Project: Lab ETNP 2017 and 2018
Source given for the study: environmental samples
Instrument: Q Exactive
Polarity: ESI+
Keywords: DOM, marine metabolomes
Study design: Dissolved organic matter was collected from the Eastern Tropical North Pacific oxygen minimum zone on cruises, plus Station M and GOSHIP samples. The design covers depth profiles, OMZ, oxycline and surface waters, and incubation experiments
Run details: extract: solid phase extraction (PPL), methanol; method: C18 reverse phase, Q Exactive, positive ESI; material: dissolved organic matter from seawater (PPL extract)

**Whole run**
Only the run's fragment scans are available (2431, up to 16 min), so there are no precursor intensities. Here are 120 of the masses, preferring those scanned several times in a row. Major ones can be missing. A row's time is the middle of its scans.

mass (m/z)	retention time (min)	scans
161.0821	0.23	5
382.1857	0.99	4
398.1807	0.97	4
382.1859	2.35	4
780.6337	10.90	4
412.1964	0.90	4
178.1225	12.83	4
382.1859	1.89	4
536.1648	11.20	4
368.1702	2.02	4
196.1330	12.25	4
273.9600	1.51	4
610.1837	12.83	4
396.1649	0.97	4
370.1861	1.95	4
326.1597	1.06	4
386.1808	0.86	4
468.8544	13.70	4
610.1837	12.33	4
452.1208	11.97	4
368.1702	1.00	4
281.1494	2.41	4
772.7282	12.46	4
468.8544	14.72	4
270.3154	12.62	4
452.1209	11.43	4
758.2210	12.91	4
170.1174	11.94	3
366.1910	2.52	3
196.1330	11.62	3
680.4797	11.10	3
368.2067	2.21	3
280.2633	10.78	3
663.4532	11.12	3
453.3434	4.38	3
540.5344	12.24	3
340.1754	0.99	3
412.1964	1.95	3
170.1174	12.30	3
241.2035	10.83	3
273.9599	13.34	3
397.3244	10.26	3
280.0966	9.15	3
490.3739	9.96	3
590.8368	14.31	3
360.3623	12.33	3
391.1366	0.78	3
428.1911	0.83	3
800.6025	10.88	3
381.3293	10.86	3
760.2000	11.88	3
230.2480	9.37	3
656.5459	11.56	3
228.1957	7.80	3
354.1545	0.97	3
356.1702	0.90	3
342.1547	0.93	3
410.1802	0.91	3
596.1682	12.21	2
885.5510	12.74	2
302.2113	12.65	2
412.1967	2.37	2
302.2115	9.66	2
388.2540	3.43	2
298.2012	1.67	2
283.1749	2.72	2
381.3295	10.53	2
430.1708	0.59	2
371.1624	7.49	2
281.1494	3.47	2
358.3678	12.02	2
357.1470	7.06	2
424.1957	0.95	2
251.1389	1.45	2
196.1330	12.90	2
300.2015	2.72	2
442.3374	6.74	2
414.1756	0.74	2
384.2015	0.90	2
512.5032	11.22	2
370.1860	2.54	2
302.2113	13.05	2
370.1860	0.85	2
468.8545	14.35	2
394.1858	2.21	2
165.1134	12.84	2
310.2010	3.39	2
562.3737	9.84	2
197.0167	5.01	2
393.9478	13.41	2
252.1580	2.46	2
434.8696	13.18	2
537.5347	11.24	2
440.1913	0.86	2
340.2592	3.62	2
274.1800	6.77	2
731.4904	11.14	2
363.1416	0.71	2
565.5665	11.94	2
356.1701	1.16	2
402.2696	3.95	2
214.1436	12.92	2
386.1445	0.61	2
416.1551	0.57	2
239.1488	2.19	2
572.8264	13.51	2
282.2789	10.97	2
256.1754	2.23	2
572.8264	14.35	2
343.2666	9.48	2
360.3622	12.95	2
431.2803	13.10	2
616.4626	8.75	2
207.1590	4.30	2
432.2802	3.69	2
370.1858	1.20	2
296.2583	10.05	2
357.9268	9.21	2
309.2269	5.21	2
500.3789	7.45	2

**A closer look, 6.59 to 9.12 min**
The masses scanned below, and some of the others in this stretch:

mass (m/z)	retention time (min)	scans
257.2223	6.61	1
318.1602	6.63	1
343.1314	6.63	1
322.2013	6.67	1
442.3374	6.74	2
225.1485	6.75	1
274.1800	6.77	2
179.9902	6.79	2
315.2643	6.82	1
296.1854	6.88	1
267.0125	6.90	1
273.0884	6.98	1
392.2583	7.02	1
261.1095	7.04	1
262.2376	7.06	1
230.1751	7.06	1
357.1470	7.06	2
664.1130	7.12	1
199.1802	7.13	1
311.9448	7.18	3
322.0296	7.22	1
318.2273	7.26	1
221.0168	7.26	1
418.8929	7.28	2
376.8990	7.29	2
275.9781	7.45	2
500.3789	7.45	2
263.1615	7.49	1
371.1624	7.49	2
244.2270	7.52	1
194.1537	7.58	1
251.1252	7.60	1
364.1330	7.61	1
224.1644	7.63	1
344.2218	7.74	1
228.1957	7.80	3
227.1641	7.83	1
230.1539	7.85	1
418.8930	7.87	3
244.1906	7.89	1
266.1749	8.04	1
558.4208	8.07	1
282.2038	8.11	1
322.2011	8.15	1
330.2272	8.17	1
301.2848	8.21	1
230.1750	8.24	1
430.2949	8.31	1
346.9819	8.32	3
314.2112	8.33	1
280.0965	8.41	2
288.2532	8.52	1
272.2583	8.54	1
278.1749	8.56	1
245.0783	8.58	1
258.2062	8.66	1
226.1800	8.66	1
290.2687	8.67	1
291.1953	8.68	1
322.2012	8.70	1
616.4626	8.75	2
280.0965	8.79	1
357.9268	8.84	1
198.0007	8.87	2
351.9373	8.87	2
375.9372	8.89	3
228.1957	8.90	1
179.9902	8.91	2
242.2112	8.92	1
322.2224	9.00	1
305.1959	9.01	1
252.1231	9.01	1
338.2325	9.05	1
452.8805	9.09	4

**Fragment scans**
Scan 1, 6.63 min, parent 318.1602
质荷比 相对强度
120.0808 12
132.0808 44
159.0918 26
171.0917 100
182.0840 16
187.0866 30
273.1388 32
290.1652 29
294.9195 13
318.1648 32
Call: Best ion formula, uncertain: C20H20N3O+. Confidence 0.86.
Peak assignments:
- 290.1652 C19H20N3+ (loss of CO)
- 273.1388 C19H17N2+ (loss of CH3NO)
- 187.0866 C11H11N2O+
- 182.0840 C12H10N2+•
- 171.0917 C11H11N2+
- 159.0918 C10H11N2+
- 132.0808 C9H10N+
- 120.0808 C8H10N+

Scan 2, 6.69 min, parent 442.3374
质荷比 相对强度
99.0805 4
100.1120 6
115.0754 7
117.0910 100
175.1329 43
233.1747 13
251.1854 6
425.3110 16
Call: Likely PPG (7), CC(O)COC(C)COC(C)COC(C)COC(C)COC(C)COC(C)CO (C21H44O8, [M+NH4]+). Confidence 0.76. Likely class: Organooxygen compounds.
Peak assignments:
- 425.3110 C21H45O8+ (loss of NH3)
- 251.1854 C12H27O5+
- 233.1747 C12H25O4+
- 175.1329 C9H19O3+
- 117.0910 C6H13O2+
- 115.0754 C6H11O2+
- 99.0805 C6H11O+
Ranked candidates for C21H44O8 [M+NH4]+:
- PPG (7), CC(O)COC(C)COC(C)COC(C)COC(C)COC(C)COC(C)CO 0.76
- CC(O)COCC(C)OCC(C)OCC(C)OCC(C)OCC(C)OCC(C)O 0.04
- none of these 0.20

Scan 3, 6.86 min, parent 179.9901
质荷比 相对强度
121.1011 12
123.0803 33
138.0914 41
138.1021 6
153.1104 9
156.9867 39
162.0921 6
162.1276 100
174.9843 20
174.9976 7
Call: No confident match or formula.

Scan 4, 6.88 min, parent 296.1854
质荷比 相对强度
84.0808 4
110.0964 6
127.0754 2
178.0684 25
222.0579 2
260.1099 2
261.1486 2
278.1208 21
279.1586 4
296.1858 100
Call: Best ion formula, uncertain: C16H26NO4+.

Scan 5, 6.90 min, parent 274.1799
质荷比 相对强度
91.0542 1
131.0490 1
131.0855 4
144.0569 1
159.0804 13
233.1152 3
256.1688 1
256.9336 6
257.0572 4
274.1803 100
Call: C17H24NO2+; most likely C17H23NO2 as [M+H]+. No structure assigned. Confidence 0.98.
Peak assignments:
- 274.1803 C17H24NO2+ precursor
- 256.1688 C17H22NO+ (loss of H2O)
- 159.0804 C11H11O+
- 131.0855 C10H11+
- 131.0490 C9H7O+
- 91.0542 C7H7+

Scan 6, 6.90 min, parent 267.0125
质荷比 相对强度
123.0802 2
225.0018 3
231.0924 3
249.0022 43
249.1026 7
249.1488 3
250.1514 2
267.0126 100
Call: Best ion formula, uncertain: C11H12BrN2O+. Confidence 0.58.
Peak assignments:
- 267.0126 C11H12BrN2O+ precursor
- 249.0022 C11H10BrN2+ (loss of H2O)
- 225.0018 C9H10BrN2+ (loss of C2H2O)
- 123.0802 C8H11O+

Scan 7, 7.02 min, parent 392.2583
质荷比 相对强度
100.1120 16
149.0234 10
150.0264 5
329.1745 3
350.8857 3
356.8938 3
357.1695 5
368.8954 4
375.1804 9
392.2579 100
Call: Fragments with one fitting formula: 100.1120 C6H14N+.

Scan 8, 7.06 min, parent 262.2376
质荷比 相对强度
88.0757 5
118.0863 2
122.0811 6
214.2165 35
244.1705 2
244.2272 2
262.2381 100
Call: Ion formula C14H32NO3+; adduct and structure open. Confidence 0.98.
Peak assignments:
- 262.2381 C14H32NO3+ precursor
- 244.2272 C14H30NO2+ (loss of H2O)
- 214.2165 C13H28NO+ (loss of CH4O2)
- 122.0811 C4H12NO3+
- 118.0863 C5H12NO2+
- 88.0757 C4H10NO+

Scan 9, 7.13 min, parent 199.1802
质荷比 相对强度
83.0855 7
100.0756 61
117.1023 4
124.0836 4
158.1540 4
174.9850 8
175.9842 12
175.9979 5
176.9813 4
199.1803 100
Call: Best ion formula, uncertain: C11H23N2O+. The call may need more than this one scan. Confidence 0.82.
Peak assignments:
- 199.1803 C11H23N2O+ precursor
- 158.1540 C9H20NO+ (loss of C2H3N)
- 117.1023 C5H13N2O+ (loss of C6H10)
- 100.0756 C5H10NO+ (loss of C6H13N)
- 83.0855 C6H11+
Ranked candidates for C11H22N2O [M+H]+:
- 3-cyclohexyl-1,1-diethylurea, CCN(CC)C(=O)NC1CCCCC1 0.18
- none of these 0.82

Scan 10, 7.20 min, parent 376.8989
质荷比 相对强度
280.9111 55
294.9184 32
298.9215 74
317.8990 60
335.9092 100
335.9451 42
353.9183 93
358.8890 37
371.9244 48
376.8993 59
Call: Likely inorganic or metal-containing ion. Confidence 0.80.

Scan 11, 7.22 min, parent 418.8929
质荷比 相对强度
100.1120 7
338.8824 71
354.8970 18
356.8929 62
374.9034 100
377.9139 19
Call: Likely inorganic or metal-containing ion. Confidence 0.80.

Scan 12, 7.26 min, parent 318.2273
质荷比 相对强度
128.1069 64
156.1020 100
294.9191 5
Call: Best ion formula, uncertain: C16H32NO5+. Another ion of the same compound would help confirm this. Confidence 0.77.
Peak assignments:
- 156.1020 C8H14NO2+
- 128.1069 C7H14NO+

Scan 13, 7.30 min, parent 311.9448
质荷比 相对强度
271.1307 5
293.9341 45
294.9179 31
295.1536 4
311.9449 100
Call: Neutral losses: NH3 to 294.9179, H2O to 293.9341.

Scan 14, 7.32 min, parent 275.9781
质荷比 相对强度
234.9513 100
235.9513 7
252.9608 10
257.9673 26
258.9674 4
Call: Likely inorganic or metal-containing ion. Confidence 0.80.

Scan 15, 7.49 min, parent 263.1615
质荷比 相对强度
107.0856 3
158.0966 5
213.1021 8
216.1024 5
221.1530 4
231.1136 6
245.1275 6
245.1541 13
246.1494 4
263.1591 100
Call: Fragments with one fitting formula: 107.0856 C8H11+.

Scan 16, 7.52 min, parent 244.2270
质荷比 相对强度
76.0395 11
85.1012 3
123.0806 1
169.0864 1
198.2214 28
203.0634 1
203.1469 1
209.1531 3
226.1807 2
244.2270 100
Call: [M+H]+ of C14H29NO2; a weak lead is 2-(dodecylamino)acetic acid, CCCCCCCCCCCCNCC(=O)O or something close to it. Confidence 0.61. Likely class: Carboxylic acids and derivatives.
Peak assignments:
- 244.2270 C14H30NO2+ precursor
- 198.2214 C13H28N+ (loss of CH2O2)
- 123.0806 C8H11O+
- 85.1012 C6H13+
- 76.0395 C2H6NO2+

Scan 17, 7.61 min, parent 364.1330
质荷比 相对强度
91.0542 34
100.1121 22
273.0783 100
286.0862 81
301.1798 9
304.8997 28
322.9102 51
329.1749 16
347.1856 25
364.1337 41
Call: Neutral losses: C6H6 to 286.0862. Fragments with one fitting formula: 100.1121 C6H14N+, 91.0542 C7H7+. Often a marker: 91.0542 (benzyl or tropylium); isomers are possible.

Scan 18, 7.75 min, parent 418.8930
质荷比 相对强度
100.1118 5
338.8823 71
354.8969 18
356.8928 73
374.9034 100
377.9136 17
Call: Likely inorganic or metal-containing ion. Confidence 0.80.

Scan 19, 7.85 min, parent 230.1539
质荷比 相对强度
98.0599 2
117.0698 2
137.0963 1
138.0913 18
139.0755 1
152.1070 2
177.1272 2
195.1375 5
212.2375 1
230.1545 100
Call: C15H20NO+; most likely C15H19NO as [M+H]+. No structure assigned. Confidence 0.82.
Peak assignments:
- 230.1545 C15H20NO+ precursor
- 177.1272 C12H17O+ (loss of C3H3N)
- 152.1070 C9H14NO+ (loss of C6H6)
- 138.0913 C8H12NO+ (loss of C7H8)
- 137.0963 C9H13O+ (loss of C6H7N)
- 117.0698 C9H9+
- 98.0599 C5H8NO+

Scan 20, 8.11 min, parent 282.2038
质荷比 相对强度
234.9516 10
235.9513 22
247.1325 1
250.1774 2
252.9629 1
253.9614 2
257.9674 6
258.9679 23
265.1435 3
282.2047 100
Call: Best ion formula, uncertain: C14H29NNaO3+. Another ion of the same compound would help confirm this.

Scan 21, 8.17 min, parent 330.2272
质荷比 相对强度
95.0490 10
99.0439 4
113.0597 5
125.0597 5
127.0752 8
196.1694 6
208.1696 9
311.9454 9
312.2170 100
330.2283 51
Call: Ion formula C17H32NO5+; adduct and structure open. Confidence 0.99.
Peak assignments:
- 330.2283 C17H32NO5+ precursor
- 312.2170 C17H30NO4+ (loss of H2O)
- 208.1696 C13H22NO+
- 196.1694 C12H22NO+
- 127.0752 C7H11O2+
- 125.0597 C7H9O2+
- 113.0597 C6H9O2+
- 99.0439 C5H7O2+
- 95.0490 C6H7O+

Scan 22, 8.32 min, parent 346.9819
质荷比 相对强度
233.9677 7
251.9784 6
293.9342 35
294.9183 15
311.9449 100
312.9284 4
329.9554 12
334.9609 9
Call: Likely inorganic or metal-containing ion. Confidence 0.80.

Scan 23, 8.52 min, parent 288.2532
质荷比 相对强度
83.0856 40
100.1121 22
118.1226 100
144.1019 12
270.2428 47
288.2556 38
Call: C16H34NO3+; most likely C16H33NO3 as [M+H]+. No structure assigned. Confidence 1.00. Likely class: Fatty Acyls.
Peak assignments:
- 288.2556 C16H34NO3+ precursor
- 270.2428 C16H32NO2+ (loss of H2O)
- 144.1019 C7H14NO2+
- 118.1226 C6H16NO+
- 100.1121 C6H14N+
- 83.0856 C6H11+

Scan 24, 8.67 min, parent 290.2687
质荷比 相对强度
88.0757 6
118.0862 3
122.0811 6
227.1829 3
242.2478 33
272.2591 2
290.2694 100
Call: C16H36NO3+; most likely C16H35NO3 as [M+H]+. No structure assigned. Confidence 0.78. Likely class: Organonitrogen compounds.
Peak assignments:
- 290.2694 C16H36NO3+ precursor
- 272.2591 C16H34NO2+ (loss of H2O)
- 242.2478 C15H32NO+ (loss of CH4O2)
- 122.0811 C4H12NO3+
- 118.0862 C5H12NO2+
- 88.0757 C4H10NO+
Ranked candidates for C16H35NO3 [M+H]+:
- N,N-bis(2-hydroxyethyl)dodecan-1-amine oxide, CCCCCCCCCCCC[N+]([O-])(CCO)CCO 0.46
- none of these 0.54

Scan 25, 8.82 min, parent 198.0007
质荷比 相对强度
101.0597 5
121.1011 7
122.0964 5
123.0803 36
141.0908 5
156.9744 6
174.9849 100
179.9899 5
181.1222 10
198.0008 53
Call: Likely metal adduct ion. Confidence 0.51.

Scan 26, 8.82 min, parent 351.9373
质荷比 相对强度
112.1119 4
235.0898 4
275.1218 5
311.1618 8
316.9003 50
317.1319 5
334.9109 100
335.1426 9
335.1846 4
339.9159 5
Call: Likely inorganic or metal-containing ion. Confidence 0.80.

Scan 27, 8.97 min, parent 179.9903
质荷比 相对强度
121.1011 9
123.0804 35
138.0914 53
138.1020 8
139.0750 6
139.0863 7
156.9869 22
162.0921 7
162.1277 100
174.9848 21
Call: No confident match or formula.

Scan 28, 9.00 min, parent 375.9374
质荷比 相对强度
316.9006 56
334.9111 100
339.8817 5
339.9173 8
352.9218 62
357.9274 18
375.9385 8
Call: Likely inorganic or metal-containing ion. Confidence 0.80.

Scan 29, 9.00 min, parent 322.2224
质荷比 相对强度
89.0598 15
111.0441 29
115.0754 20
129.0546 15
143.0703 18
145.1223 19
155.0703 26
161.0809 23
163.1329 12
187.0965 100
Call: Ion formula C15H32NO6+; adduct and structure open. Confidence 1.00.
Peak assignments:
- 163.1329 C8H19O3+
- 161.0809 C7H13O4+
- 155.0703 C8H11O3+
- 145.1223 C8H17O2+
- 143.0703 C7H11O3+
- 129.0546 C6H9O3+
- 115.0754 C6H11O2+
- 111.0441 C6H7O2+
- 89.0598 C4H9O2+

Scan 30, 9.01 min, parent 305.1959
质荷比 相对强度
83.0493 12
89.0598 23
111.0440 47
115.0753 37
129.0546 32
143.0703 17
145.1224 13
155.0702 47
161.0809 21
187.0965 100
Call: C15H29O6+; most likely C15H28O6 as [M+H]+. No structure assigned. Confidence 0.99. Likely class: Fatty Acyls.
Peak assignments:
- 187.0965 C9H15O4+
- 161.0809 C7H13O4+
- 155.0702 C8H11O3+
- 145.1224 C8H17O2+
- 143.0703 C7H11O3+
- 129.0546 C6H9O3+
- 115.0753 C6H11O2+
- 111.0440 C6H7O2+
- 89.0598 C4H9O2+
- 83.0493 C5H7O+

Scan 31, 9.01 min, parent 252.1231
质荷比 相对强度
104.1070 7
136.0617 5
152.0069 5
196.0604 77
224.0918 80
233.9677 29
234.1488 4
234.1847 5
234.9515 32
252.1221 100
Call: C13H18NO4+; most likely C13H17NO4 as [M+H]+. No structure assigned. A better scan would help confirm this. Confidence 0.87.
Peak assignments:
- 252.1221 C13H18NO4+ precursor
- 224.0918 C11H14NO4+ (loss of C2H4)
- 196.0604 C9H10NO4+ (loss of C4H8)
- 104.1070 C5H14NO+
Ranked candidates for C13H17NO4 [M+H]+:
- CCOC(=O)c1cc(C(=O)OCC)c(C)nc1C 0.37
- none of these 0.63

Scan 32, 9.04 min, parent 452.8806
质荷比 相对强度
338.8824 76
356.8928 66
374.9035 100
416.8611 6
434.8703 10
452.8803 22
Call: Likely inorganic or metal-containing ion. Confidence 0.80.

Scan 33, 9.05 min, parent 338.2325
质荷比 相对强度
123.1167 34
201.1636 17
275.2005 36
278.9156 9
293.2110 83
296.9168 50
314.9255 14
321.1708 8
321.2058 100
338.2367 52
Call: Neutral losses: NH3 to 321.2058, CH3NO to 293.2110. Fragments with one fitting formula: 123.1167 C9H15+.

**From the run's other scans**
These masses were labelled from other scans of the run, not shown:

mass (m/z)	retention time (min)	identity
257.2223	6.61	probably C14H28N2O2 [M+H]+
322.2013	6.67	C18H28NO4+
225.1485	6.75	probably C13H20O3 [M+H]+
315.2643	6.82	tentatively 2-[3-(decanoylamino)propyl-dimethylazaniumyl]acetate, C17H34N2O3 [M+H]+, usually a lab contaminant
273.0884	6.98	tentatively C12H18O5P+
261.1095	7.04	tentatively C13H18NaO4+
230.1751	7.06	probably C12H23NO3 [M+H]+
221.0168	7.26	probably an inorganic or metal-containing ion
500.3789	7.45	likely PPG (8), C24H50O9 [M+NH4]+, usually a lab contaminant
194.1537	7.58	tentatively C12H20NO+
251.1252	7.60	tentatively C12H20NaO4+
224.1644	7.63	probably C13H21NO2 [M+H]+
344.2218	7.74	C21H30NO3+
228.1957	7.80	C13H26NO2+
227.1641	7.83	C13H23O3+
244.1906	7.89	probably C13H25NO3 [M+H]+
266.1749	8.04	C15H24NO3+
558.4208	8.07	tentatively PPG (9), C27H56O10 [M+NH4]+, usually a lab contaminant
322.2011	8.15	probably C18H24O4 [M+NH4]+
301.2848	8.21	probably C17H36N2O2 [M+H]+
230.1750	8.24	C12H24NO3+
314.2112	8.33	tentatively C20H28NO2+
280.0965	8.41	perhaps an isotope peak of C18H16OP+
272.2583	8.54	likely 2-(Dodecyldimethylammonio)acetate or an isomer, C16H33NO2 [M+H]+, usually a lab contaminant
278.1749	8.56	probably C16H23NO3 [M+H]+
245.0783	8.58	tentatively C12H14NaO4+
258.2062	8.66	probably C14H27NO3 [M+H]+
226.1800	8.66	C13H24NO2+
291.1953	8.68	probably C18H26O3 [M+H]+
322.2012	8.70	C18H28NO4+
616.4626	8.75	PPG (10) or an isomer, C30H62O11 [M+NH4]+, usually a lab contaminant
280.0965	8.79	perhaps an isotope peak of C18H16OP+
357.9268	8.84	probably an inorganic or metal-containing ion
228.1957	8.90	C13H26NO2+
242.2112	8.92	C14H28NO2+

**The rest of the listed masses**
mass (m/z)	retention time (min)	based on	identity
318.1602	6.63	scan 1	tentatively C20H20N3O+
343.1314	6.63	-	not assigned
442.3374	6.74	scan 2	likely PPG (7), C21H44O8 [M+NH4]+, usually a lab contaminant
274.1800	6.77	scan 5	probably C17H23NO2 [M+H]+
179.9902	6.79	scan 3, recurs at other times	not assigned (perhaps background, or a peak's tail)
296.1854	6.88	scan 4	tentatively C16H26NO4+
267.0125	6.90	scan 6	tentatively C11H12BrN2O+
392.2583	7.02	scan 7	not assigned
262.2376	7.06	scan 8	C14H32NO3+
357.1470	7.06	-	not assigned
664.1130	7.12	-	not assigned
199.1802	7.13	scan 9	tentatively C11H23N2O+
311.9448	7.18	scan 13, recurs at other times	not assigned (perhaps background, or a peak's tail)
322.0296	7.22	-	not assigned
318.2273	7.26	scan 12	tentatively C16H32NO5+
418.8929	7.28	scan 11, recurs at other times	probably an inorganic or metal-containing ion (perhaps background, or a peak's tail)
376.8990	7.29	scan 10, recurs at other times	probably an inorganic or metal-containing ion (perhaps background, or a peak's tail)
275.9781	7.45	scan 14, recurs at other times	probably an inorganic or metal-containing ion (perhaps background, or a peak's tail)
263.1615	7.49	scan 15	not assigned
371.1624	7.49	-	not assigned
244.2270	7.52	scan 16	tentatively 2-(dodecylamino)acetic acid or an isomer, C14H29NO2 [M+H]+, usually a lab contaminant
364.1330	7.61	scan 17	not assigned
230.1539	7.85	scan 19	probably C15H19NO [M+H]+
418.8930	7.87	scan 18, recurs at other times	probably an inorganic or metal-containing ion (perhaps background, or a peak's tail)
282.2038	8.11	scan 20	tentatively C14H29NNaO3+
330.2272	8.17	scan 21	C17H32NO5+
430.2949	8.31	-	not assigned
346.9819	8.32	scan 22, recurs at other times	probably an inorganic or metal-containing ion (perhaps background, or a peak's tail)
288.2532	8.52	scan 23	probably C16H33NO3 [M+H]+
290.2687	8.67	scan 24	probably C16H35NO3 [M+H]+
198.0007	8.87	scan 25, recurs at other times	probably a metal adduct ion (perhaps background, or a peak's tail)
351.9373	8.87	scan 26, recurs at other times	probably an inorganic or metal-containing ion (perhaps background, or a peak's tail)
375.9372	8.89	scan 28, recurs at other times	probably an inorganic or metal-containing ion (perhaps background, or a peak's tail)
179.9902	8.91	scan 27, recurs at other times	not assigned (perhaps background, or a peak's tail)
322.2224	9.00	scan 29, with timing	probably [M+NH4]+ of the molecule that gives 305.1959 (C15H28O6)
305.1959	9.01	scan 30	probably C15H28O6 [M+H]+
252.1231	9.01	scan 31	probably C13H17NO4 [M+H]+
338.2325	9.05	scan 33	not assigned
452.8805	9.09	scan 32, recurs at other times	probably an inorganic or metal-containing ion (perhaps background, or a peak's tail)

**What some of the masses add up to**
- At 9.01 min, 2 masses probably come from one molecule, C15H28O6: 305.1959 [M+H]+ and 322.2224 [M+NH4]+.